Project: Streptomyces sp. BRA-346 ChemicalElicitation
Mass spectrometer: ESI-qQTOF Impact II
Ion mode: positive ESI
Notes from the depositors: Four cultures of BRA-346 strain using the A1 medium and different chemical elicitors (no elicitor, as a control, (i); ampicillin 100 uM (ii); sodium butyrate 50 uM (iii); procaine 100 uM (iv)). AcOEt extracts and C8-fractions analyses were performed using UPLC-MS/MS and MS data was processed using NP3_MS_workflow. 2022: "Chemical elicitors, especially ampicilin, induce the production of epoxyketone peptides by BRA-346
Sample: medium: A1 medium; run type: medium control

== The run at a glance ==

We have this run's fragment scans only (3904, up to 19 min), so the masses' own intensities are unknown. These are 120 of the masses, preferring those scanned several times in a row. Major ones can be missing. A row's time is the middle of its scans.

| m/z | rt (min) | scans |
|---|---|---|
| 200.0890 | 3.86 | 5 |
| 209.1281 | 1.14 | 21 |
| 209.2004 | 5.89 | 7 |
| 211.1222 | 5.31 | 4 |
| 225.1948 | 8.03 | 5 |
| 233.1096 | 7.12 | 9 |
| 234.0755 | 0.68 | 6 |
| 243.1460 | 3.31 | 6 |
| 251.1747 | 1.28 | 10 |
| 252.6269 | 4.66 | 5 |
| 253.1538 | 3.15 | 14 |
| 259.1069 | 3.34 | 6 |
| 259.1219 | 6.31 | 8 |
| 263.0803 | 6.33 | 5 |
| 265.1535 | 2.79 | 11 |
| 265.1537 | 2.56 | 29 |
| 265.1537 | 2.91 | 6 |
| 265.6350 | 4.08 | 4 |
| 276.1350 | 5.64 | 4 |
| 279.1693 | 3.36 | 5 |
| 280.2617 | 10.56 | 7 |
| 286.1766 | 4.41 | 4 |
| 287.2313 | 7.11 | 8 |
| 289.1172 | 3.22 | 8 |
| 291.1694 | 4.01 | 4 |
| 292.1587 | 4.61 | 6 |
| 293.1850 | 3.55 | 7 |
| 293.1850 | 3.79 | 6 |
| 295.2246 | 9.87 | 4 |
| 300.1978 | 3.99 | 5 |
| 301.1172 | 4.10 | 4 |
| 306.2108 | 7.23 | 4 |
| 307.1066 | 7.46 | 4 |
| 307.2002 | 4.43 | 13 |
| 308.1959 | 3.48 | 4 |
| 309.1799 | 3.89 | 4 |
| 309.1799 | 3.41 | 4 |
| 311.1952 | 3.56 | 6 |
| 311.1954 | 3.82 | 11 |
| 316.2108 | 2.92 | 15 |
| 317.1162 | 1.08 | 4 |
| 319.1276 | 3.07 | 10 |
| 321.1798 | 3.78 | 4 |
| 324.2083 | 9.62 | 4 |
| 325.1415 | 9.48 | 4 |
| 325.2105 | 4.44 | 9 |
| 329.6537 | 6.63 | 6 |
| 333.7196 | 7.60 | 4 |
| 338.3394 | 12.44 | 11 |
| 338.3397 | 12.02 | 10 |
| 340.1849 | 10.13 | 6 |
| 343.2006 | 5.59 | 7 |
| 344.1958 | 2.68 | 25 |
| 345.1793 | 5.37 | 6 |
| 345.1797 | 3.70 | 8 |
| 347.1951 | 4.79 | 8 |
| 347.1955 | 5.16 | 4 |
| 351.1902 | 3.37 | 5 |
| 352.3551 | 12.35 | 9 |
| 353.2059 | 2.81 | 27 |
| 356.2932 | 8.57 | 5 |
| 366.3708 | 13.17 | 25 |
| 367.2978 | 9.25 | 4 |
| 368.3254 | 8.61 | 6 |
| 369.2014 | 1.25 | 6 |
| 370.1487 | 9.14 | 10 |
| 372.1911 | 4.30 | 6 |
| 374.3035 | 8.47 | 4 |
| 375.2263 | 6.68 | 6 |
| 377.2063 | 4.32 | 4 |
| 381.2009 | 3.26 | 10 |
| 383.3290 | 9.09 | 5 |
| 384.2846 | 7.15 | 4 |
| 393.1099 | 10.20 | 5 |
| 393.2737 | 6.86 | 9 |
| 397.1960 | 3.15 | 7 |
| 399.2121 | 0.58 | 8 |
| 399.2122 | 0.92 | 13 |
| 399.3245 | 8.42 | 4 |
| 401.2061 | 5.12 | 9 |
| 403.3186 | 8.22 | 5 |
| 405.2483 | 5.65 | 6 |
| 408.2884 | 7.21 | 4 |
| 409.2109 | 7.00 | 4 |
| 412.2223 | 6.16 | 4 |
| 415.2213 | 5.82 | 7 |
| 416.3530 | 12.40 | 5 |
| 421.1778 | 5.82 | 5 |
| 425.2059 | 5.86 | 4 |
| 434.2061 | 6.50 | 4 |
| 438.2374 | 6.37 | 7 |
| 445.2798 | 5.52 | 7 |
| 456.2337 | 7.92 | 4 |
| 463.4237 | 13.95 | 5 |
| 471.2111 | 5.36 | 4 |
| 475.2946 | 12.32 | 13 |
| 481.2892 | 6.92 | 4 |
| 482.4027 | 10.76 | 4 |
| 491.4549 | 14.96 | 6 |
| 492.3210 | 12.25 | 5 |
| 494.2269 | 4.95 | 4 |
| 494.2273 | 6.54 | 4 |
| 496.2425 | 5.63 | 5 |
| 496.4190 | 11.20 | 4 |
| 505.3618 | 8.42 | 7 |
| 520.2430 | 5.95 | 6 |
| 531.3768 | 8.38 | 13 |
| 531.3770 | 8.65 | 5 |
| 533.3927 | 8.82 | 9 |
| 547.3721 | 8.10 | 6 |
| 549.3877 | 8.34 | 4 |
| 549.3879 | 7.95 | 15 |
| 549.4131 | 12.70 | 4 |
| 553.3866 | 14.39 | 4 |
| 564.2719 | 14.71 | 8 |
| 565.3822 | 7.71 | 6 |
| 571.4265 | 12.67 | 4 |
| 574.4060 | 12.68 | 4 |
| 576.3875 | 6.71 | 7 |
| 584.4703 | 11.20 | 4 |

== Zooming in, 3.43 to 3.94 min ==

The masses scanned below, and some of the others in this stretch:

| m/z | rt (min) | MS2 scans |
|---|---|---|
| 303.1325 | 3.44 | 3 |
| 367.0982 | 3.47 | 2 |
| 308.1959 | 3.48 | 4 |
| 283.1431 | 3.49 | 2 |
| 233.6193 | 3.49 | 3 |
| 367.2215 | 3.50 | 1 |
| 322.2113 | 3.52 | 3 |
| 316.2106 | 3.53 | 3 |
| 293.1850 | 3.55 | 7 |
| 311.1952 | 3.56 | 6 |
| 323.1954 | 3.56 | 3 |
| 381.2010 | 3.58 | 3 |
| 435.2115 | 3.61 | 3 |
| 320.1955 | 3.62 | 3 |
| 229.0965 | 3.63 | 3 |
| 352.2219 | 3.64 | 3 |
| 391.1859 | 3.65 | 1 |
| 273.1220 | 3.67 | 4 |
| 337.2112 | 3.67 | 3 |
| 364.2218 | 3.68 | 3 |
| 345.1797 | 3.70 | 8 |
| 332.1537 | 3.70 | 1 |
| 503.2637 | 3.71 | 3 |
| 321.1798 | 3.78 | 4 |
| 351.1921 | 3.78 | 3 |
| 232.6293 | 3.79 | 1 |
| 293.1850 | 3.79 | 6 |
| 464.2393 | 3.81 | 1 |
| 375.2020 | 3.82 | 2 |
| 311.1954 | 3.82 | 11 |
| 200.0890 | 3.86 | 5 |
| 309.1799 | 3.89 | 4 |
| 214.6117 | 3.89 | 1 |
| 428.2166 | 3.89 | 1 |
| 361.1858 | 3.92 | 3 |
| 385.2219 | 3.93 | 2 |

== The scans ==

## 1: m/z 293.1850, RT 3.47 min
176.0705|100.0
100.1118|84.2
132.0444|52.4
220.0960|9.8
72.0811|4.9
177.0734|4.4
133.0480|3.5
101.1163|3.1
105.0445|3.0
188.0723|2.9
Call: C16H25N2O3+; most likely C16H24N2O3 as [M+H]+. No structure assigned. Class: Benzene and substituted derivatives.
Annotated peaks: 72.0811 C4H10N+ | 100.1118 C6H14N+ (loss of C10H11NO3) | 132.0444 C8H6NO+ (loss of C8H19NO2) | 176.0705 C10H10NO2+ (loss of C6H15NO) | 220.0960 C12H14NO3+ (loss of C4H11N)
Candidates for C16H24N2O3 [M+H]+, with the chance of each: CCN(CC)CCOC(=O)c1ccc(NCCC=O)cc1 (in silico): 0.19 | not listed: 0.81

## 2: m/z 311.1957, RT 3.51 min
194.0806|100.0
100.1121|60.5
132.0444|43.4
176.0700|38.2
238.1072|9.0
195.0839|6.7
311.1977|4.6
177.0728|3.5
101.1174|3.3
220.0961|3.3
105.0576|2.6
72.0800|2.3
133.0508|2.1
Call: [M+H]+ of C16H26N2O4; best candidate, uncertain: 2-(diethylamino)ethyl 4-(2,3-dihydroxypropylamino)benzoate, CCN(CC)CCOC(=O)c1ccc(NCC(O)CO)cc1.
Annotated peaks: 100.1121 C6H14N+ | 132.0444 C8H6NO+ | 194.0806 C10H12NO3+ (loss of C6H15NO) | 238.1072 C12H16NO4+ (loss of C4H11N) | 311.1977 C16H27N2O4+ (precursor)
Candidates for C16H26N2O4 [M+H]+, with the chance of each: 2-(diethylamino)ethyl 4-(2,3-dihydroxypropylamino)benzoate, CCN(CC)CCOC(=O)c1ccc(NCC(O)CO)cc1: 0.64 | not listed: 0.36

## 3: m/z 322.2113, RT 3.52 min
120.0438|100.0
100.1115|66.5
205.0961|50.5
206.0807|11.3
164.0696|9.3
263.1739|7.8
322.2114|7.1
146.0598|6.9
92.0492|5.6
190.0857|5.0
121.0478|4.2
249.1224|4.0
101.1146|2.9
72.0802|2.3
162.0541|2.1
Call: Ion formula probably C17H28N3O3+.
Annotated peaks: 92.0492 C6H6N+ | 100.1115 C6H14N+ | 146.0598 C9H8NO+ (loss of C8H20N2O2) | 164.0696 C9H10NO2+ (loss of C8H18N2O) | 190.0857 C11H12NO2+ (loss of C6H16N2O) | 205.0961 C11H13N2O2+ (loss of C6H15NO) | 206.0807 C11H12NO3+ (loss of C6H16N2) | 263.1739 C15H23N2O2+ (loss of C2H5NO) | 322.2114 C17H28N3O3+ (precursor)

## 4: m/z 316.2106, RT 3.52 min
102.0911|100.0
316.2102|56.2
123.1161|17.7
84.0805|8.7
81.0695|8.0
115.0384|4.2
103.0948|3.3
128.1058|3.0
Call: C16H30NO5+; most likely C16H29NO5 as [M+H]+. No structure assigned.
Annotated peaks: 81.0695 C6H9+ | 84.0805 C5H10N+ | 102.0911 C5H12NO+ | 115.0384 C5H7O3+ | 123.1161 C9H15+ (loss of C7H15NO5) | 316.2102 C16H30NO5+ (precursor)
Candidates for C16H29NO5 [M+H]+, with the chance of each: COC(=O)CCC(=O)OCCN1C(C)(C)CC(O)CC1(C)C: 0.11 | CC1(C)CC(OC(=O)CCCC(=O)O)CC(C)(C)N1CCO (in silico): 0.03 | COC(=O)CCC(=O)OC1CC(C)(C)N(CCO)C(C)(C)C1 (in silico): 0.03 | not listed: 0.83

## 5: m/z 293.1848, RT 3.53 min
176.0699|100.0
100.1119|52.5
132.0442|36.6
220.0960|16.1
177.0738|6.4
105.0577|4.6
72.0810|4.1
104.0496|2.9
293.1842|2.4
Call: Comes out with scan 2, and the two masses fit one molecule, C16H26N2O4, as [M+H]+ there and [M+H-H2O]+ here. So this ion is probably C16H25N2O3+.
Annotated peaks: 72.0810 C4H10N+ | 100.1119 C6H14N+ (loss of C10H11NO3) | 132.0442 C8H6NO+ (loss of C8H19NO2) | 176.0699 C10H10NO2+ (loss of C6H15NO) | 220.0960 C12H14NO3+ (loss of C4H11N) | 293.1842 C16H25N2O3+ (precursor)
Candidates for C16H24N2O3 [M+H]+, with the chance of each: CCN(CC)CCOC(=O)c1ccc(NCCC=O)cc1 (in silico): 0.19 | not listed: 0.81

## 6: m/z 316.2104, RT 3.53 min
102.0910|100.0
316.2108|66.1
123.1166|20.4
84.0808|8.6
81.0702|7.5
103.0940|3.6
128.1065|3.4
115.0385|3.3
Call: C16H30NO5+; most likely C16H29NO5 as [M+H]+. No structure assigned. Class: Fatty Acyls.
Annotated peaks: 81.0702 C6H9+ | 84.0808 C5H10N+ | 102.0910 C5H12NO+ | 123.1166 C9H15+ (loss of C7H15NO5) | 316.2108 C16H30NO5+ (precursor)
Candidates for C16H29NO5 [M+H]+, with the chance of each: COC(=O)CCC(=O)OCCN1C(C)(C)CC(O)CC1(C)C: 0.11 | CC1(C)CC(OC(=O)CCCC(=O)O)CC(C)(C)N1CCO (in silico): 0.03 | COC(=O)CCC(=O)OC1CC(C)(C)N(CCO)C(C)(C)C1 (in silico): 0.03 | not listed: 0.83

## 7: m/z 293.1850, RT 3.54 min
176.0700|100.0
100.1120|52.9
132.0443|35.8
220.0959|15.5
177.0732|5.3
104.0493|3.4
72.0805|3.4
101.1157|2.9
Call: Appears at about the same time as scan 2, and the two masses fit one molecule, C16H26N2O4, as [M+H]+ there and [M+H-H2O]+ here. So this ion is probably C16H25N2O3+.
Annotated peaks: 100.1120 C6H14N+ (loss of C10H11NO3) | 132.0443 C8H6NO+ (loss of C8H19NO2) | 176.0700 C10H10NO2+ (loss of C6H15NO) | 220.0959 C12H14NO3+ (loss of C4H11N)
Candidates for C16H24N2O3 [M+H]+, with the chance of each: CCN(CC)CCOC(=O)c1ccc(NCCC=O)cc1 (in silico): 0.19 | not listed: 0.81

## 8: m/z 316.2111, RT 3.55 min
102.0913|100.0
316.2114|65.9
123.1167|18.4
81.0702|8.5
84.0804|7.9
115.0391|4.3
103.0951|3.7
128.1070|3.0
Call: C16H30NO5+; most likely C16H29NO5 as [M+H]+. No structure assigned.
Annotated peaks: 81.0702 C6H9+ | 84.0804 C5H10N+ | 102.0913 C5H12NO+ | 115.0391 C5H7O3+ | 123.1167 C9H15+ (loss of C7H15NO5) | 316.2114 C16H30NO5+ (precursor)
Candidates for C16H29NO5 [M+H]+, with the chance of each: COC(=O)CCC(=O)OCCN1C(C)(C)CC(O)CC1(C)C: 0.11 | CC1(C)CC(OC(=O)CCCC(=O)O)CC(C)(C)N1CCO (in silico): 0.03 | COC(=O)CCC(=O)OC1CC(C)(C)N(CCO)C(C)(C)C1 (in silico): 0.03 | not listed: 0.83

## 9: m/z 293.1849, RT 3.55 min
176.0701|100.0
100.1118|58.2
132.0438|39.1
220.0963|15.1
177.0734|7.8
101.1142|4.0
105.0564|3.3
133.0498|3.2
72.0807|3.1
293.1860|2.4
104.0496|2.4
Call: Appears at about the same time as scan 2, and the two masses fit one molecule, C16H26N2O4, as [M+H]+ there and [M+H-H2O]+ here. So this ion is probably C16H25N2O3+.
Annotated peaks: 100.1118 C6H14N+ (loss of C10H11NO3) | 176.0701 C10H10NO2+ (loss of C6H15NO) | 220.0963 C12H14NO3+ (loss of C4H11N) | 293.1860 C16H25N2O3+ (precursor)

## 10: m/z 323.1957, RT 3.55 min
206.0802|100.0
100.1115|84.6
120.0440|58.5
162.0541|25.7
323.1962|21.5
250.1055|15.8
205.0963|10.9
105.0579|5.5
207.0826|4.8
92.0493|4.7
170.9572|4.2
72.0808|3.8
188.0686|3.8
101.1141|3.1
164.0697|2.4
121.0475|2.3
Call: C17H27N2O4+; most likely C17H26N2O4 as [M+H]+. No structure assigned.
Annotated peaks: 92.0493 C6H6N+ | 100.1115 C6H14N+ | 162.0541 C9H8NO2+ (loss of C8H19NO2) | 205.0963 C11H13N2O2+ (loss of C6H14O2) | 206.0802 C11H12NO3+ (loss of C6H15NO) | 250.1055 C13H16NO4+ (loss of C4H11N) | 323.1962 C17H27N2O4+ (precursor)

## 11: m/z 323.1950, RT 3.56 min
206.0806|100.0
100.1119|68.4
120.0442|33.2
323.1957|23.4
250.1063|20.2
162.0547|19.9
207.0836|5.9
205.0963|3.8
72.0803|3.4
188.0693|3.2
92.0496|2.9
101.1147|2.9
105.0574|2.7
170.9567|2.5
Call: C17H27N2O4+; most likely C17H26N2O4 as [M+H]+. No structure assigned.
Annotated peaks: 100.1119 C6H14N+ | 162.0547 C9H8NO2+ (loss of C8H19NO2) | 206.0806 C11H12NO3+ (loss of C6H15NO) | 250.1063 C13H16NO4+ (loss of C4H11N) | 323.1957 C17H27N2O4+ (precursor)

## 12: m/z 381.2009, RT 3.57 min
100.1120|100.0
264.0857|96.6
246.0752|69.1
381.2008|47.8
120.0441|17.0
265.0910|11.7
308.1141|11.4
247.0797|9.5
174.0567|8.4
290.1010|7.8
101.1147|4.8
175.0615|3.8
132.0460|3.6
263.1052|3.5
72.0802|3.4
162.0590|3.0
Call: C19H29N2O6+; most likely C19H28N2O6 as [M+H]+. No structure assigned.
Annotated peaks: 100.1120 C6H14N+ | 264.0857 C13H14NO5+ (loss of C6H15NO) | 381.2008 C19H29N2O6+ (precursor)

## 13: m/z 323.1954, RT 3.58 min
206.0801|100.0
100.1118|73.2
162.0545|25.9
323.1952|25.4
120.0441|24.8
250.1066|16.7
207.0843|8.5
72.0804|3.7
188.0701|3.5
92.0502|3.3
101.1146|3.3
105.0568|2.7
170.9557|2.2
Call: C17H27N2O4+; most likely C17H26N2O4 as [M+H]+. No structure assigned.
Annotated peaks: 100.1118 C6H14N+ | 162.0545 C9H8NO2+ (loss of C8H19NO2) | 206.0801 C11H12NO3+ (loss of C6H15NO) | 250.1066 C13H16NO4+ (loss of C4H11N) | 323.1952 C17H27N2O4+ (precursor)

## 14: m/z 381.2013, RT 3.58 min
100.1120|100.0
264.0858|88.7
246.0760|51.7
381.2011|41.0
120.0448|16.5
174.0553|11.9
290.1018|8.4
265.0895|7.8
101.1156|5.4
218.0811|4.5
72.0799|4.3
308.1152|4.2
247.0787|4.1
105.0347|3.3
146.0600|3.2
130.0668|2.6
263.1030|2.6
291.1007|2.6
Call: C19H29N2O6+; most likely C19H28N2O6 as [M+H]+. No structure assigned.
Annotated peaks: 72.0799 C4H10N+ | 100.1120 C6H14N+ | 174.0553 C10H8NO2+ | 218.0811 C12H12NO3+ (loss of C7H17NO3) | 264.0858 C13H14NO5+ (loss of C6H15NO) | 381.2011 C19H29N2O6+ (precursor)

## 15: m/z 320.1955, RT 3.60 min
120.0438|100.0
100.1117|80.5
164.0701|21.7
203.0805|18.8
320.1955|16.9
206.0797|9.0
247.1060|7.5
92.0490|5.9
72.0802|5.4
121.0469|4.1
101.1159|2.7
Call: Tentative formulas, best first: C17H26N3O3+, score 0.75. If right, neutral C17H25N3O3, [M+H]+. Assuming C17H26N3O3+: fragments: 247.1060 C13H15N2O3+, 206.0797 C11H12NO3+, 203.0805 C11H11N2O2+, 164.0701 C9H10NO2+, 100.1117 C6H14N+, 92.0490 C6H6N+, 72.0802 C4H10N+.

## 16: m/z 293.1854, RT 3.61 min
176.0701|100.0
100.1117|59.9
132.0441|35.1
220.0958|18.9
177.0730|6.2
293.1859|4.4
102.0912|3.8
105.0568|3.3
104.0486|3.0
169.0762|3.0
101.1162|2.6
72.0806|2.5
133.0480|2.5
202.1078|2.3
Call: Elutes with scan 2, and the two masses fit one molecule, C16H26N2O4, as [M+H]+ there and [M+H-H2O]+ here. That would make the ion C16H25N2O3+.
Annotated peaks: 100.1117 C6H14N+ (loss of C10H11NO3) | 132.0441 C8H6NO+ (loss of C8H19NO2) | 176.0701 C10H10NO2+ (loss of C6H15NO) | 220.0958 C12H14NO3+ (loss of C4H11N) | 293.1859 C16H25N2O3+ (precursor)
Candidates for C16H24N2O3 [M+H]+, with the chance of each: CCN(CC)CCOC(=O)c1ccc(NCCC=O)cc1 (in silico): 0.19 | not listed: 0.81

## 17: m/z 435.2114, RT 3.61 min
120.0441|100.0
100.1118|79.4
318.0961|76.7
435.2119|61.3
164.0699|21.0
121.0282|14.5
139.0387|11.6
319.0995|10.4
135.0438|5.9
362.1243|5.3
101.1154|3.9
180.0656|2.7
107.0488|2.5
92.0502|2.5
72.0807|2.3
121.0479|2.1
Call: By mass alone: 100.1118 C6H14N+.

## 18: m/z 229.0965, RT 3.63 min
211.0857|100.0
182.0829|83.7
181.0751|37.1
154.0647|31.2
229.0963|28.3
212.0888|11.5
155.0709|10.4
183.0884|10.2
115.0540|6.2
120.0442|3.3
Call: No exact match. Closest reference: Velnacrine, Nc1c2c(nc3ccccc13)CCCC2O ([M+H]+ 215.1179), shifted by +13.9793 (+O -H2). (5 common, 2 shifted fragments) Ion C13H13N2O2+, neutral C13H12N2O2. The scaffold is a hypothesis.
Annotated peaks: 115.0540 C9H7+ (loss of C4H6N2O2) | 154.0647 C11H8N+ (loss of C2H5NO2) | 181.0751 C12H9N2+ (loss of CH4O2) | 211.0857 C13H11N2O+ (loss of H2O) | 229.0963 C13H13N2O2+ (precursor)

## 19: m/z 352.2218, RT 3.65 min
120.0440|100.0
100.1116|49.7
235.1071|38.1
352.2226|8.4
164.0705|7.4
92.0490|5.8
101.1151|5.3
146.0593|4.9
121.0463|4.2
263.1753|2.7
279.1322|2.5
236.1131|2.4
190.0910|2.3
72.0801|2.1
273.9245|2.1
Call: By mass alone: 100.1116 C6H14N+, 92.0490 C6H6N+. Tentative formulas, best first: C18H30N3O4+, score 0.30.

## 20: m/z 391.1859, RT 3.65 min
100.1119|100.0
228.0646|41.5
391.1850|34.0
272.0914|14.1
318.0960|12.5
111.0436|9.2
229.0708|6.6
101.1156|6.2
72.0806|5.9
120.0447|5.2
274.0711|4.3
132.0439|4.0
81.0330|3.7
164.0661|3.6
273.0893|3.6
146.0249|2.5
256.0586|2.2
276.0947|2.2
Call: C17H31N2O6S+; most likely C17H30N2O6S as [M+H]+. No structure assigned. This scan alone may not settle the call.
Annotated peaks: 72.0806 C4H10N+ | 100.1119 C6H14N+ | 111.0436 C6H7O2+ | 272.0914 C12H18NO4S+ (loss of C5H13NO2) | 274.0711 C11H16NO5S+ (loss of C6H15NO) | 391.1850 C17H31N2O6S+ (precursor)

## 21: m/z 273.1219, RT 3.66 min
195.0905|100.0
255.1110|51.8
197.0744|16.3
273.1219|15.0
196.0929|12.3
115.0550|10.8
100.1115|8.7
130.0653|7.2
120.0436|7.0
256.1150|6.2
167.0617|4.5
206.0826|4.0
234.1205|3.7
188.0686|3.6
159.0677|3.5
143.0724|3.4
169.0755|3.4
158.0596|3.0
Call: Tentatively 4-(9H-Pyrido[3,4-b]indol-1-yl)-1,2,4-butanetriol, OCC(O)CC(O)c1nccc2c1[nH]c1ccccc12 or a related isomer (C15H16N2O3, [M+H]+).
Annotated peaks: 130.0653 C9H8N+ (loss of C6H9NO3) | 195.0905 C13H11N2+ (loss of C2H6O3) | 255.1110 C15H15N2O2+ (loss of H2O) | 273.1219 C15H17N2O3+ (precursor)
Candidates for C15H16N2O3 [M+H]+, with the chance of each: 4-(9H-Pyrido[3,4-b]indol-1-yl)-1,2,4-butanetriol, OCC(O)CC(O)c1nccc2c1[nH]c1ccccc12: 0.38 | OCC(O)C(O)Cc1nccc2c1[nH]c1ccccc12 (in silico): 0.04 | not listed: 0.58

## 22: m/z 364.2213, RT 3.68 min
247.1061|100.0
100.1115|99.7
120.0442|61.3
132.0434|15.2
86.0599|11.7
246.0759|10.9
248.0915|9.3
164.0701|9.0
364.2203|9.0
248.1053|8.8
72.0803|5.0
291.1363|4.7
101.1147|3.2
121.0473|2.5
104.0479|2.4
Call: C19H30N3O4+; most likely C19H29N3O4 as [M+H]+. No structure assigned. Class: Benzene and substituted derivatives.
Annotated peaks: 72.0803 C4H10N+ | 86.0599 C4H8NO+ | 100.1115 C6H14N+ | 132.0434 C8H6NO+ | 164.0701 C9H10NO2+ | 247.1061 C13H15N2O3+ (loss of C6H15NO) | 248.0915 C13H14NO4+ (loss of C6H16N2) | 364.2203 C19H30N3O4+ (precursor)

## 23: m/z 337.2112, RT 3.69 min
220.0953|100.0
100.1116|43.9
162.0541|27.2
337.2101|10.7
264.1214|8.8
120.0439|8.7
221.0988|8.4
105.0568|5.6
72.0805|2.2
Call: C18H29N2O4+; most likely C18H28N2O4 as [M+H]+. No structure assigned.
Annotated peaks: 100.1116 C6H14N+ | 162.0541 C9H8NO2+ (loss of C9H21NO2) | 220.0953 C12H14NO3+ (loss of C6H15NO) | 264.1214 C14H18NO4+ (loss of C4H11N) | 337.2101 C18H29N2O4+ (precursor)

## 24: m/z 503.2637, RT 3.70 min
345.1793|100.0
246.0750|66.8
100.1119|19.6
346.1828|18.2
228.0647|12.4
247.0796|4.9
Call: Ion formula probably C29H35N4O4+.
Annotated peaks: 100.1119 C6H14N+ | 228.0647 C13H10NO3+ | 246.0750 C13H12NO4+ | 345.1793 C19H25N2O4+ (loss of C10H10N2)

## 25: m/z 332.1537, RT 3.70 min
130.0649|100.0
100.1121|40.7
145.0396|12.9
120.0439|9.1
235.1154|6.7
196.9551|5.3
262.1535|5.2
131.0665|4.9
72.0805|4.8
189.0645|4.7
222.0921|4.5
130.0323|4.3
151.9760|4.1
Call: By mass alone: 130.0649 C9H8N+, 100.1121 C6H14N+. Possible markers: 130.0649 (indole methylene).

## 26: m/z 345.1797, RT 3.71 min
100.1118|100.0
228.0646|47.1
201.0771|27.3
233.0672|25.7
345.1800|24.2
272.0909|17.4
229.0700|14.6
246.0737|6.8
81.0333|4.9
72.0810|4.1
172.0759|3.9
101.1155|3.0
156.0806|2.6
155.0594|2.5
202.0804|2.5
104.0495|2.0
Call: C19H25N2O4+; most likely C19H24N2O4 as [M+H]+. No structure assigned. Class: Benzene and substituted derivatives.
Annotated peaks: 72.0810 C4H10N+ | 81.0333 C5H5O+ | 100.1118 C6H14N+ | 228.0646 C13H10NO3+ (loss of C6H15NO) | 246.0737 C13H12NO4+ (loss of C6H13N) | 272.0909 C15H14NO4+ (loss of C4H11N) | 345.1800 C19H25N2O4+ (precursor)

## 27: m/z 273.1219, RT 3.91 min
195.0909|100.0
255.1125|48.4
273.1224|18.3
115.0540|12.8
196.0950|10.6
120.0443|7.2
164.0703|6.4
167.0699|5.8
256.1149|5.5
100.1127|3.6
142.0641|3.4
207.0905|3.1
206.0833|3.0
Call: Tentatively 4-(9H-Pyrido[3,4-b]indol-1-yl)-1,2,4-butanetriol, OCC(O)CC(O)c1nccc2c1[nH]c1ccccc12 or a related isomer (C15H16N2O3, [M+H]+). Class: Harmala alkaloids.
Annotated peaks: 115.0540 C9H7+ (loss of C6H10N2O3) | 164.0703 C9H10NO2+ (loss of C6H7NO) | 167.0699 C9H11O3+ (loss of C6H6N2) | 195.0909 C13H11N2+ (loss of C2H6O3) | 255.1125 C15H15N2O2+ (loss of H2O) | 273.1224 C15H17N2O3+ (precursor)
Candidates for C15H16N2O3 [M+H]+, with the chance of each: 4-(9H-Pyrido[3,4-b]indol-1-yl)-1,2,4-butanetriol, OCC(O)CC(O)c1nccc2c1[nH]c1ccccc12: 0.38 | OCC(O)C(O)Cc1nccc2c1[nH]c1ccccc12 (in silico): 0.04 | not listed: 0.58

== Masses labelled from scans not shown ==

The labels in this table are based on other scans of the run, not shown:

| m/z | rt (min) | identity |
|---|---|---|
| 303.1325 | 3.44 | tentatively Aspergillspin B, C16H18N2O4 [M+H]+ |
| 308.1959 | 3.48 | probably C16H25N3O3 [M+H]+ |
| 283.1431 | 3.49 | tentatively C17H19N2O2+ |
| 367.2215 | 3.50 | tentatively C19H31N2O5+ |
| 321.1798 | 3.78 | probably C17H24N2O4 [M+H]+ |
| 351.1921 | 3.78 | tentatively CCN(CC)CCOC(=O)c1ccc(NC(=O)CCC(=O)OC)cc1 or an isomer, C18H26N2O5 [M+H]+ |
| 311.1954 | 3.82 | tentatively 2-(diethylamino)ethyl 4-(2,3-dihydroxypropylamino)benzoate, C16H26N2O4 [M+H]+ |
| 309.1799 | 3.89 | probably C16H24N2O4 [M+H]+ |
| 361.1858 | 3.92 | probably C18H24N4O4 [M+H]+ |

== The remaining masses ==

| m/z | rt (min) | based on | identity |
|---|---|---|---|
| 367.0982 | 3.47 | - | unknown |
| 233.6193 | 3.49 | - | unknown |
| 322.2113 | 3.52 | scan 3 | tentatively C17H28N3O3+ |
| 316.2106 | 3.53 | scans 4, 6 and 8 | probably C16H29NO5 [M+H]+ |
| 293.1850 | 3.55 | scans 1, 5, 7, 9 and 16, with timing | probably [M+H-H2O]+ of the molecule that gives 311.1952 (C16H26N2O4) |
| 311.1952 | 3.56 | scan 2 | tentatively 2-(diethylamino)ethyl 4-(2,3-dihydroxypropylamino)benzoate, C16H26N2O4 [M+H]+ |
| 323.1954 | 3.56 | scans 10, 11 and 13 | probably C17H26N2O4 [M+H]+ |
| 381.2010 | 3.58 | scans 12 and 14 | probably C19H28N2O6 [M+H]+ |
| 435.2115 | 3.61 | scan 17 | unknown |
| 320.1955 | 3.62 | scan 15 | unknown |
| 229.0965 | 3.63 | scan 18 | probably C13H12N2O2 [M+H]+ |
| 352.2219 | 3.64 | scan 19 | unknown |
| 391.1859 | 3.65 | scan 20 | probably C17H30N2O6S [M+H]+ |
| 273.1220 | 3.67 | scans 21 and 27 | tentatively 4-(9H-Pyrido[3,4-b]indol-1-yl)-1,2,4-butanetriol or an isomer, C15H16N2O3 [M+H]+ |
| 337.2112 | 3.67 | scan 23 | probably C18H28N2O4 [M+H]+ |
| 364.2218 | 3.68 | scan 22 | probably C19H29N3O4 [M+H]+ |
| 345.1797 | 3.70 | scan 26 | probably C19H24N2O4 [M+H]+ |
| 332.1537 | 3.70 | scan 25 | unknown |
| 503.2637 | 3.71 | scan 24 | tentatively C29H35N4O4+ |
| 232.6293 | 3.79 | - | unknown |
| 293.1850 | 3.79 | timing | probably [M+H-H2O]+ of the molecule that gives 311.1954 (C16H26N2O4) |
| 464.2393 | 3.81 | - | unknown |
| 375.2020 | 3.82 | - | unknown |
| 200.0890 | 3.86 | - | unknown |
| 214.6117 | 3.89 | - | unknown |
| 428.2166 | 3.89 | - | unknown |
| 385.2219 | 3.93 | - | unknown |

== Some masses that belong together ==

- At 3.56 min, 2 masses probably come from one molecule, tentatively 2-(diethylamino)ethyl 4-(2,3-dihydroxypropylamino)benzoate (C16H26N2O4): 311.1952 [M+H]+ and 293.1850 [M+H-H2O]+.
- At 3.82 min, 2 masses probably come from one molecule, tentatively 2-(diethylamino)ethyl 4-(2,3-dihydroxypropylamino)benzoate (C16H26N2O4): 311.1954 [M+H]+ and 293.1850 [M+H-H2O]+.